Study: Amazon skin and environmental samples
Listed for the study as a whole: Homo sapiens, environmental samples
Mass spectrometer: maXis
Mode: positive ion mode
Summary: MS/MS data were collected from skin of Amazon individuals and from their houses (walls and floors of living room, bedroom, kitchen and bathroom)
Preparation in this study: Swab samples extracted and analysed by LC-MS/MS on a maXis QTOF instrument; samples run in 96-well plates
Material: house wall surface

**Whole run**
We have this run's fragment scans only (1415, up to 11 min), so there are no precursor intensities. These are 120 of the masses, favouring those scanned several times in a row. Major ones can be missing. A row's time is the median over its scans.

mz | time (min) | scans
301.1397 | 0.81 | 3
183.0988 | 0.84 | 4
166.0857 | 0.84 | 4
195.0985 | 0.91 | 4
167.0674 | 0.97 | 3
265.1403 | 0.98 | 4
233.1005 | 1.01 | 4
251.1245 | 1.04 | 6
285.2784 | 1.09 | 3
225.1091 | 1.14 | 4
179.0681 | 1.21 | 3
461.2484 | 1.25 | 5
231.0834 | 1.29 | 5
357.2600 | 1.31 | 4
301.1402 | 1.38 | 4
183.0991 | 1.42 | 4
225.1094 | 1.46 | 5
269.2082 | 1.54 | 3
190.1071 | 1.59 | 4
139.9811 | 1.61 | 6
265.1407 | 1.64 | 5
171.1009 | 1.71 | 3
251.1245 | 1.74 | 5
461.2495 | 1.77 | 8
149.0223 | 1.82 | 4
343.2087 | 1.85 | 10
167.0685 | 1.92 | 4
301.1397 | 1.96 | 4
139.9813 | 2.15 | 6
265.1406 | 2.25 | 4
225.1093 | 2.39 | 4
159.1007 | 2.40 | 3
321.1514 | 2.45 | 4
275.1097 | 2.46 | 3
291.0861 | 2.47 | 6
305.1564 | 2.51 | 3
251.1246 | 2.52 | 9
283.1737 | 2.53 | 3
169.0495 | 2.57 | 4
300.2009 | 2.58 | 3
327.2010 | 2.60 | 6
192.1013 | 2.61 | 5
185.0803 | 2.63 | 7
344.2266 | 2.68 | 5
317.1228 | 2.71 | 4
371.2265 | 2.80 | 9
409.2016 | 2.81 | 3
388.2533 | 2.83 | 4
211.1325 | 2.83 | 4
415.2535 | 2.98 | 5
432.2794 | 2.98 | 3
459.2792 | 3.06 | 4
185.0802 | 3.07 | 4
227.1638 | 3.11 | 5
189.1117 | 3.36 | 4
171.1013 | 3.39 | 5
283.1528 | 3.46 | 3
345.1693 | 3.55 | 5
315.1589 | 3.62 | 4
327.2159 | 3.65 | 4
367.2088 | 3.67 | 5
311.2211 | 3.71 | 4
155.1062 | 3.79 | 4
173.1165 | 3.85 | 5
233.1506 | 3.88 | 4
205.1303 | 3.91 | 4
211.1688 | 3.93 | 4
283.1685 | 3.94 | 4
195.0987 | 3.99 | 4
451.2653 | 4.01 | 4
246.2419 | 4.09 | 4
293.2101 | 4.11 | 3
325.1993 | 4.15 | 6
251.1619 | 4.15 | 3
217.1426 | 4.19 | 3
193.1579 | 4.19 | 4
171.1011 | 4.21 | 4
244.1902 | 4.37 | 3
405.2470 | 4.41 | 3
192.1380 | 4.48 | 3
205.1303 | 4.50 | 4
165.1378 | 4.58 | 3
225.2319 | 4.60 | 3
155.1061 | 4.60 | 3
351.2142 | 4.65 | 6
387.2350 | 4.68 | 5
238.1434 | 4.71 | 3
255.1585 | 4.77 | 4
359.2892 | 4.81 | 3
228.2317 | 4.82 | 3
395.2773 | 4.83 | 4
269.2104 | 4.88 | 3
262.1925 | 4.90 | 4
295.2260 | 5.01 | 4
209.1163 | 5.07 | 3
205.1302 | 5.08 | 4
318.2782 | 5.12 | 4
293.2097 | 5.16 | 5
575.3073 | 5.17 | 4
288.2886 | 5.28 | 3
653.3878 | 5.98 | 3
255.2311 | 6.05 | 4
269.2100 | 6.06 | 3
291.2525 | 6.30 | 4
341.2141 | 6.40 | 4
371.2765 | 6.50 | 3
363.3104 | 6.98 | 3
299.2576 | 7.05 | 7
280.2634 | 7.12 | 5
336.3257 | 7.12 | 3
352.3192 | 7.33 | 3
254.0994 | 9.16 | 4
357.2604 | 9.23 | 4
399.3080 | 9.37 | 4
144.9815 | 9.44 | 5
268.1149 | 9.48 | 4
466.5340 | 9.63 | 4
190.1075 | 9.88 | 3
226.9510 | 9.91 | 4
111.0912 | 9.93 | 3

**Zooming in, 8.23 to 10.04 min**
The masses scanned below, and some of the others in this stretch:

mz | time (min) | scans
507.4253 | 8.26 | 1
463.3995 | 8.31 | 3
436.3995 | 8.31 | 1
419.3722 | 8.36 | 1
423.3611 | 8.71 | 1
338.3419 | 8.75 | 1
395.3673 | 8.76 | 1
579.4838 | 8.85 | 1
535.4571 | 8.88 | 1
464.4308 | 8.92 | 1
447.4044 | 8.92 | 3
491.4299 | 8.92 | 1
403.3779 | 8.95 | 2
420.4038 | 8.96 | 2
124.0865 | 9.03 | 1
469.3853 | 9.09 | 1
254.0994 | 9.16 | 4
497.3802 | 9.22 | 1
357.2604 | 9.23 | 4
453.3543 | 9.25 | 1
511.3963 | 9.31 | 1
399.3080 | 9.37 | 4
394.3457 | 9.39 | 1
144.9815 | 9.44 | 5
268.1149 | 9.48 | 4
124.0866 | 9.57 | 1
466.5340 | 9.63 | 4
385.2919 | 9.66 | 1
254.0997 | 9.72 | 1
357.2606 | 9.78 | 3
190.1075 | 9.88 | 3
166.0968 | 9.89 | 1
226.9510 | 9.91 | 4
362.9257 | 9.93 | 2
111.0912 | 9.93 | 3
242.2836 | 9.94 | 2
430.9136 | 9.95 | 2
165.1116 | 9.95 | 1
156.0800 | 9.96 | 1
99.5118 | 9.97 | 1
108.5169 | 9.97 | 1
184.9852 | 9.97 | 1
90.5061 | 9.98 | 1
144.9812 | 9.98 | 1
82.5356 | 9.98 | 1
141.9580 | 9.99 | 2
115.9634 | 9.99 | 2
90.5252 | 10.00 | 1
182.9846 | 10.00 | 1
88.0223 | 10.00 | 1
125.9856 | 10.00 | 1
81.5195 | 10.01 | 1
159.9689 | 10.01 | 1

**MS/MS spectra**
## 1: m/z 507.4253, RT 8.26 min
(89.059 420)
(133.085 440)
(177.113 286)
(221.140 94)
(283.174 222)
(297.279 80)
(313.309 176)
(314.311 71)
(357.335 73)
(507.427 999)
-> Ion C28H59O7+, likely [M+H]+ of C28H58O7; structure open. Likely class: Organooxygen compounds.
Chance of each structure for C28H58O7 [M+H]+: CCCCCCCCCCCCCCCCOCCOCCOCCOCCOCCOCCO (38%); none of these (62%)
Annotated peaks: m/z 507.427 C28H59O7+ precursor; m/z 357.335 C22H45O3+ (C6H14O4 lost); m/z 313.309 C20H41O2+ (C8H18O5 lost); m/z 283.174 C12H27O7+

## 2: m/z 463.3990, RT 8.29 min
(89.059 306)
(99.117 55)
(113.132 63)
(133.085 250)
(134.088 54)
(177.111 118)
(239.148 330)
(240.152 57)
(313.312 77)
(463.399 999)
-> [M+H]+ of C26H54O6; a weak lead is 2-[2-[2-[2-(2-hexadecoxyethoxy)ethoxy]ethoxy]ethoxy]ethanol, CCCCCCCCCCCCCCCCOCCOCCOCCOCCOCCO or something close to it. Likely class: Organooxygen compounds.
Chance of each structure for C26H54O6 [M+H]+: 2-[2-[2-[2-(2-hexadecoxyethoxy)ethoxy]ethoxy]ethoxy]ethanol, CCCCCCCCCCCCCCCCOCCOCCOCCOCCOCCO (42%); none of these (58%)
Annotated peaks: m/z 463.399 C26H55O6+ precursor; m/z 239.148 C10H23O6+; m/z 113.132 C8H17+; m/z 99.117 C7H15+

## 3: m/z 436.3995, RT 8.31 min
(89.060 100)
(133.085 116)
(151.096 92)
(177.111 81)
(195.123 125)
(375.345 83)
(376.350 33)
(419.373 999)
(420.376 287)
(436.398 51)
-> [M+NH4]+ of C24H50O5; a weak lead is 2-[2-[2-(2-hexadecoxyethoxy)ethoxy]ethoxy]ethanol, CCCCCCCCCCCCCCCCOCCOCCOCCOCCO or something close to it.
Annotated peaks: m/z 436.398 C24H54NO5+ precursor; m/z 419.373 C24H51O5+ (NH3 lost); m/z 375.345 C22H47O4+ (C2H7NO lost); m/z 195.123 C8H19O5+; m/z 151.096 C6H15O4+

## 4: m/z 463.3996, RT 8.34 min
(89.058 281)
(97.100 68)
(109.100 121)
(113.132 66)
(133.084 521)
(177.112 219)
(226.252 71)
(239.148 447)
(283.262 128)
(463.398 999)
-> Best ion formula, uncertain: C26H55O6+. A better scan would help confirm this.

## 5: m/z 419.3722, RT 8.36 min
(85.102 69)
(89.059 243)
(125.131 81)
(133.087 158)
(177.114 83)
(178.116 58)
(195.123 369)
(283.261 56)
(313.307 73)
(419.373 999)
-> Comes out with scan 3, and the two masses fit one molecule, C24H50O5, as [M+NH4]+ there and [M+H]+ here. That would make the ion C24H51O5+.
Chance of each structure for C24H50O5 [M+H]+: 2-[2-[2-(2-hexadecoxyethoxy)ethoxy]ethoxy]ethanol, CCCCCCCCCCCCCCCCOCCOCCOCCOCCO (38%); 2-[2-[2-(2-hexadecan-5-yloxyethoxy)ethoxy]ethoxy]ethanol, CCCCCCCCCCCC(CCCC)OCCOCCOCCOCCO (4%); 1-[2-[2-[2-(2-hexoxyethoxy)ethoxy]ethoxy]ethoxy]decane, CCCCCCCCCCOCCOCCOCCOCCOCCCCCC (4%); 2-[2-[2-(2-hexadecan-6-yloxyethoxy)ethoxy]ethoxy]ethanol, CCCCCCCCCCC(CCCCC)OCCOCCOCCOCCO (4%); none of these (50%)
Annotated peaks: m/z 195.123 C8H19O5+; m/z 125.131 C9H17+; m/z 85.102 C6H13+

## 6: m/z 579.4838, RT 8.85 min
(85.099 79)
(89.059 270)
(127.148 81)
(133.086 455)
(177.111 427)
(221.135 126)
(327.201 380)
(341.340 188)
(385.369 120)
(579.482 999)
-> [M+H]+ of C32H66O8; a weak lead is CCCCCCCCCCCCCCCCCCOCCOCCOCCOCCOCCOCCOCCO or something close to it. Likely class: Organooxygen compounds.
Chance of each structure for C32H66O8 [M+H]+: CCCCCCCCCCCCCCCCCCOCCOCCOCCOCCOCCOCCOCCO (40%); none of these (60%)
Annotated peaks: m/z 579.482 C32H67O8+ precursor; m/z 385.369 C24H49O3+ (C8H18O5 lost); m/z 341.340 C22H45O2+; m/z 327.201 C14H31O8+; m/z 127.148 C9H19+

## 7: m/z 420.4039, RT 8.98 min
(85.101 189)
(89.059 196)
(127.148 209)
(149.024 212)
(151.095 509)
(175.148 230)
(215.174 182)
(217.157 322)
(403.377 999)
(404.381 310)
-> Best ion formula, uncertain: C24H54NO4+.

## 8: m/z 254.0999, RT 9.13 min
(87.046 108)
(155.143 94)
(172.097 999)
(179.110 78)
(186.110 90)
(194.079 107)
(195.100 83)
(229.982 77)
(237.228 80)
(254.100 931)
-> Ion C10H17NNaO5+, likely [M+Na]+ of C10H17NO5; structure open. Likely class: Carboxylic acids and derivatives. A better scan would help confirm this.
Chance of each structure for C10H17NO5 [M+Na]+: 2-[acetyl(2-acetyloxyethyl)amino]ethyl acetate, CC(=O)OCCN(CCOC(C)=O)C(C)=O (25%); CC(=O)OC1CN2CCC(O)C2C(O)C1O (5%); (2-acetamido-3-acetyloxy-2-methylpropyl) acetate, CC(=O)NC(C)(COC(C)=O)COC(C)=O (3%); none of these (67%)
Annotated peaks: m/z 254.100 C10H17NNaO5+ precursor; m/z 195.100 C9H16NaO3+ (CHNO2 lost); m/z 194.079 C8H13NNaO3+ (C2H4O2 lost); m/z 172.097 C8H14NO3+ (C2H3NaO2 lost)

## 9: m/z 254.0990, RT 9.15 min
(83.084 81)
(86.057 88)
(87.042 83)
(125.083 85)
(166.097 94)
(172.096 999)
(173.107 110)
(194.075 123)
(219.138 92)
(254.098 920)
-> Best ion formula, uncertain: C10H17NNaO5+. Likely class: Carboxylic acids and derivatives. A better scan would help confirm this.
Chance of each structure for C10H17NO5 [M+Na]+: 2-[acetyl(2-acetyloxyethyl)amino]ethyl acetate, CC(=O)OCCN(CCOC(C)=O)C(C)=O (25%); CC(=O)OC1CN2CCC(O)C2C(O)C1O (5%); (2-acetamido-3-acetyloxy-2-methylpropyl) acetate, CC(=O)NC(C)(COC(C)=O)COC(C)=O (3%); none of these (67%)
Annotated peaks: m/z 254.098 C10H17NNaO5+ precursor; m/z 172.096 C8H14NO3+ (C2H3NaO2 lost)

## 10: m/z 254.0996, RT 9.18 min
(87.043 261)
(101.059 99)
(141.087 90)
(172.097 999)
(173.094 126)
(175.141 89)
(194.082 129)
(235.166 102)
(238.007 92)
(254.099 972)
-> Ion C10H17NNaO5+, likely [M+Na]+ of C10H17NO5; structure open. Likely class: Carboxylic acids and derivatives. A better scan would help confirm this.
Chance of each structure for C10H17NO5 [M+Na]+: 2-[acetyl(2-acetyloxyethyl)amino]ethyl acetate, CC(=O)OCCN(CCOC(C)=O)C(C)=O (25%); CC(=O)OC1CN2CCC(O)C2C(O)C1O (5%); (2-acetamido-3-acetyloxy-2-methylpropyl) acetate, CC(=O)NC(C)(COC(C)=O)COC(C)=O (3%); none of these (67%)
Annotated peaks: m/z 254.099 C10H17NNaO5+ precursor; m/z 194.082 C10H12NO3+; m/z 172.097 C8H14NO3+ (C2H3NaO2 lost); m/z 101.059 C5H9O2+ (C5H8NNaO3 lost)

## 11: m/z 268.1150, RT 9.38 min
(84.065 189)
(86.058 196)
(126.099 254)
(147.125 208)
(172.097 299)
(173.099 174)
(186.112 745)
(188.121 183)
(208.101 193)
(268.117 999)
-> Ion C11H19NNaO5+, likely [M+Na]+ of C11H19NO5; structure open. A better scan would help confirm this.
Chance of each structure for C11H19NO5 [M+Na]+: CC(=O)OCCCN(CCOC(C)=O)C(C)=O (in silico) (8%); CC(=O)OCCN1CCC(O)C1COC(C)=O (4%); none of these (88%)
Annotated peaks: m/z 268.117 C11H19NNaO5+ precursor; m/z 186.112 C9H16NO3+ (C2H3NaO2 lost); m/z 172.097 C8H14NO3+ (C3H5NaO2 lost)

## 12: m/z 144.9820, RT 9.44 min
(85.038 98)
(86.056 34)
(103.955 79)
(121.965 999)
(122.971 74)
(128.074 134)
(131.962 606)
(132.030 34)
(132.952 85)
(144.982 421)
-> Probably not a sample metabolite as such: iron adduct ion, FeC3H7NO2+. A better scan would help confirm this.

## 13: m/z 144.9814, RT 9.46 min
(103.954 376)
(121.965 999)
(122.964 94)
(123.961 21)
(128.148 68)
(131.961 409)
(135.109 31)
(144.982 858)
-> Reads as inorganic or metal-containing ion.

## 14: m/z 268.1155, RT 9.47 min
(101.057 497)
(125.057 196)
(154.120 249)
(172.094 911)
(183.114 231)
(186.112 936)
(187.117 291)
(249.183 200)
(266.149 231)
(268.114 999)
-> Ion C11H19NNaO5+, likely [M+Na]+ of C11H19NO5; structure open. A better scan would help confirm this.
Annotated peaks: m/z 268.114 C11H19NNaO5+ precursor; m/z 186.112 C9H16NO3+ (C2H3NaO2 lost); m/z 172.094 C6H15NNaO3+ (C5H4O2 lost); m/z 154.120 C7H17NNaO+ (C4H2O4 lost); m/z 125.057 C5H10NaO2+ (C6H9NO3 lost)

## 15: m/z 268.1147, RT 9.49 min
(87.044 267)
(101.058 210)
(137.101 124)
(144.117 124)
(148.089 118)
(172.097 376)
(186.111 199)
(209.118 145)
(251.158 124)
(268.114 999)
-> Best ion formula, uncertain: C11H19NNaO5+. A better scan would help confirm this.

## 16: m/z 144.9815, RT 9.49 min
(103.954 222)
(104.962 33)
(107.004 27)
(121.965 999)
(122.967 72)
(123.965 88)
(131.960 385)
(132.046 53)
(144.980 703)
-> Reads as inorganic or metal-containing ion.

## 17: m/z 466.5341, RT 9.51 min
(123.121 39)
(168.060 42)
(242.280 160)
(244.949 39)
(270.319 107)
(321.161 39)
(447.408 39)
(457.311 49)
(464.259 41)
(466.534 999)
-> Best ion formula, uncertain: C32H68N+.

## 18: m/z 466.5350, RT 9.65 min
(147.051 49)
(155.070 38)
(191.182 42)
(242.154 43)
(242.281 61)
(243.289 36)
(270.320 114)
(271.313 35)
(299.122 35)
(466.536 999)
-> Best ion formula, uncertain: C32H68N+.

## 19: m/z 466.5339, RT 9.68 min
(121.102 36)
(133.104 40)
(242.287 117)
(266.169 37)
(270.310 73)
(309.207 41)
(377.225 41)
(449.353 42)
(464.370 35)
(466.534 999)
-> Best ion formula, uncertain: C32H68N+. A better scan would help confirm this.

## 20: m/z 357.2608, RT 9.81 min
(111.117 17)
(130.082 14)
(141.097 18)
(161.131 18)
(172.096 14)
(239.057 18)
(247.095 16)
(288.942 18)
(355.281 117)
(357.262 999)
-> Small ions: 111.117 C8H15+.

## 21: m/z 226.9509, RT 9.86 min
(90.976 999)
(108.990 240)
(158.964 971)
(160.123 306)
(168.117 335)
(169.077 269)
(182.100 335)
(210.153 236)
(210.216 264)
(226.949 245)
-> Reads as salt cluster ion. A better scan would help confirm this.

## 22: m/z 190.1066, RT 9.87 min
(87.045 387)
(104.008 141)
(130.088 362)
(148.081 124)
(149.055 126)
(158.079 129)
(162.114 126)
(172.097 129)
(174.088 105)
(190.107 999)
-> Ion formula C8H16NO4+; adduct and structure open. A better scan would help confirm this.

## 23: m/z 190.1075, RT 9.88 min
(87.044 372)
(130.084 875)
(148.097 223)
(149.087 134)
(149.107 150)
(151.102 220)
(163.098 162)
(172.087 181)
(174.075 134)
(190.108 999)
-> Best ion formula, uncertain: C8H16NO4+.

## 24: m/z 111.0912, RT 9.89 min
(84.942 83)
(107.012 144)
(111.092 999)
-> Best ion formula, uncertain: C6H11N2+. A better scan would help confirm this.

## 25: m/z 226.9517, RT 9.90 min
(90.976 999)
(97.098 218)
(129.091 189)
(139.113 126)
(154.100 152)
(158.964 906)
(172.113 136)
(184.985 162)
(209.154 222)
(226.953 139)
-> Reads as salt cluster ion. A better scan would help confirm this.

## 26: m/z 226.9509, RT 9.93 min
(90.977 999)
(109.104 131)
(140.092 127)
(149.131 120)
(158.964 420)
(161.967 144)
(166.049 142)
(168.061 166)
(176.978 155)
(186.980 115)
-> Reads as salt cluster ion. A better scan would help confirm this.

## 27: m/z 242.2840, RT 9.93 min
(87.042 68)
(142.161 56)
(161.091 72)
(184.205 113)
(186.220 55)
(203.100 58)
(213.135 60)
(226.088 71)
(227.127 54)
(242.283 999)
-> Best ion formula, uncertain: C16H36N+.

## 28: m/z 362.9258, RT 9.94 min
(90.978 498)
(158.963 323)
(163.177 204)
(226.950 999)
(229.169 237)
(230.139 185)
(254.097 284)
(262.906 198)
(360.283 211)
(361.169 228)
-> Reads as salt cluster ion. A better scan would help confirm this.

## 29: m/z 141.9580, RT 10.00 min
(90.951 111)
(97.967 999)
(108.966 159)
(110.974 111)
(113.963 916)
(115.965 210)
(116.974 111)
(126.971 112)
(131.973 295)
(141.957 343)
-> Best ion formula, uncertain: C2HNNaO3S+. A better scan would help confirm this.
Annotated peaks: m/z 141.957 C2HNNaO3S+ precursor; m/z 113.963 CHNNaO2S+ (CO lost); m/z 97.967 CHNNaOS+ (CO2 lost)

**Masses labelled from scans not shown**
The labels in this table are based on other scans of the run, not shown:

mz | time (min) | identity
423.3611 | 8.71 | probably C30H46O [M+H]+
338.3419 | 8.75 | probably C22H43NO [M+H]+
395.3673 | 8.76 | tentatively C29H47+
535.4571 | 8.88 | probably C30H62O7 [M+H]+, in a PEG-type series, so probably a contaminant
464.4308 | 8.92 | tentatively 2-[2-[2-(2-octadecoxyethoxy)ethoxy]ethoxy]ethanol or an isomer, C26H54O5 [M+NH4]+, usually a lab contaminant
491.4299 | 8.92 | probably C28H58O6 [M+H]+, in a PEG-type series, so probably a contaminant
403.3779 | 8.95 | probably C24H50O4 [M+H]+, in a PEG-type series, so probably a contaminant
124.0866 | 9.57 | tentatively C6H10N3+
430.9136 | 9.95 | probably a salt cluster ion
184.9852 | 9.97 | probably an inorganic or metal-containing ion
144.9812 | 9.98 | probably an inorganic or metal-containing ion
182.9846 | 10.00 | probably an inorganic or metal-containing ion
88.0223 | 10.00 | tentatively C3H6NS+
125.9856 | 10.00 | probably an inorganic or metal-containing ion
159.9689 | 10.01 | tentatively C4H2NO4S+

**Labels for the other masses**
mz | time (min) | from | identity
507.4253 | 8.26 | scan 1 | probably C28H58O7 [M+H]+
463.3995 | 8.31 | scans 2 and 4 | tentatively 2-[2-[2-[2-(2-hexadecoxyethoxy)ethoxy]ethoxy]ethoxy]ethanol or an isomer, C26H54O6 [M+H]+, usually a lab contaminant
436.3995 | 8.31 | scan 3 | tentatively 2-[2-[2-(2-hexadecoxyethoxy)ethoxy]ethoxy]ethanol or an isomer, C24H50O5 [M+NH4]+, usually a lab contaminant
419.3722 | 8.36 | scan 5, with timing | probably [M+H]+ of the molecule that gives 436.3995 (C24H50O5), usually a lab contaminant
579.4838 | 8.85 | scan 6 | tentatively CCCCCCCCCCCCCCCCCCOCCOCCOCCOCCOCCOCCOCCO or an isomer, C32H66O8 [M+H]+, usually a lab contaminant
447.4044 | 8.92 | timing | probably [M+H]+ of the molecule that gives 464.4308 (C26H54O5), usually a lab contaminant
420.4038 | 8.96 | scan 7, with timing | probably [M+NH4]+ of the molecule that gives 403.3779 (C24H50O4), in a PEG-type series, so probably a contaminant
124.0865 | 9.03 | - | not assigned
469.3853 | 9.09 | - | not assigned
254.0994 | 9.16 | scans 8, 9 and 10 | probably C10H17NO5 [M+Na]+
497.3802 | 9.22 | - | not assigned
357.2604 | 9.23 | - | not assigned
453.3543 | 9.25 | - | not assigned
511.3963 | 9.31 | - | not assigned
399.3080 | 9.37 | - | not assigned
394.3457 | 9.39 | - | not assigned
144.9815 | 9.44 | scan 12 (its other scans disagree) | probably an iron adduct ion
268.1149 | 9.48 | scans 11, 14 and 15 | probably C11H19NO5 [M+Na]+
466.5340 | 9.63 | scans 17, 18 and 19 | tentatively C32H68N+
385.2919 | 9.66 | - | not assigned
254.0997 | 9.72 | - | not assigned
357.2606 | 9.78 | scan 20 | not assigned
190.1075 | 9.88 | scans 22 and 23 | probably C8H16NO4+
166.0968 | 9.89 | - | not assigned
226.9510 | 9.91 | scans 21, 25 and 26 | probably a salt cluster ion
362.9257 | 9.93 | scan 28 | probably a salt cluster ion
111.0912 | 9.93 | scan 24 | tentatively C6H11N2+
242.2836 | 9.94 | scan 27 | tentatively C16H36N+
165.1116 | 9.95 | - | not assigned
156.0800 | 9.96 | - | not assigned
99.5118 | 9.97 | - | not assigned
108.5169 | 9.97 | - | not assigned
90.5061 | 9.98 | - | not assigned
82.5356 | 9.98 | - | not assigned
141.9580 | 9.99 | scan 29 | tentatively C2HNNaO3S+
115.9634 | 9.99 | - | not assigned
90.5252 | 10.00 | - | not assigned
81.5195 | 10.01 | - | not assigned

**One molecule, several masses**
- At 8.31 min, 2 masses probably come from one molecule, tentatively 2-[2-[2-(2-hexadecoxyethoxy)ethoxy]ethoxy]ethanol or an isomer (C24H50O5), usually a lab contaminant: 436.3995 [M+NH4]+ and 419.3722 [M+H]+.
- At 8.92 min, 2 masses probably come from one molecule, tentatively 2-[2-[2-(2-octadecoxyethoxy)ethoxy]ethoxy]ethanol or an isomer (C26H54O5), usually a lab contaminant: 464.4308 [M+NH4]+ and 447.4044 [M+H]+.
- At 8.95 min, 2 masses probably come from one molecule, C24H50O4, in a PEG-type series, so probably a contaminant: 403.3779 [M+H]+ and 420.4038 [M+NH4]+.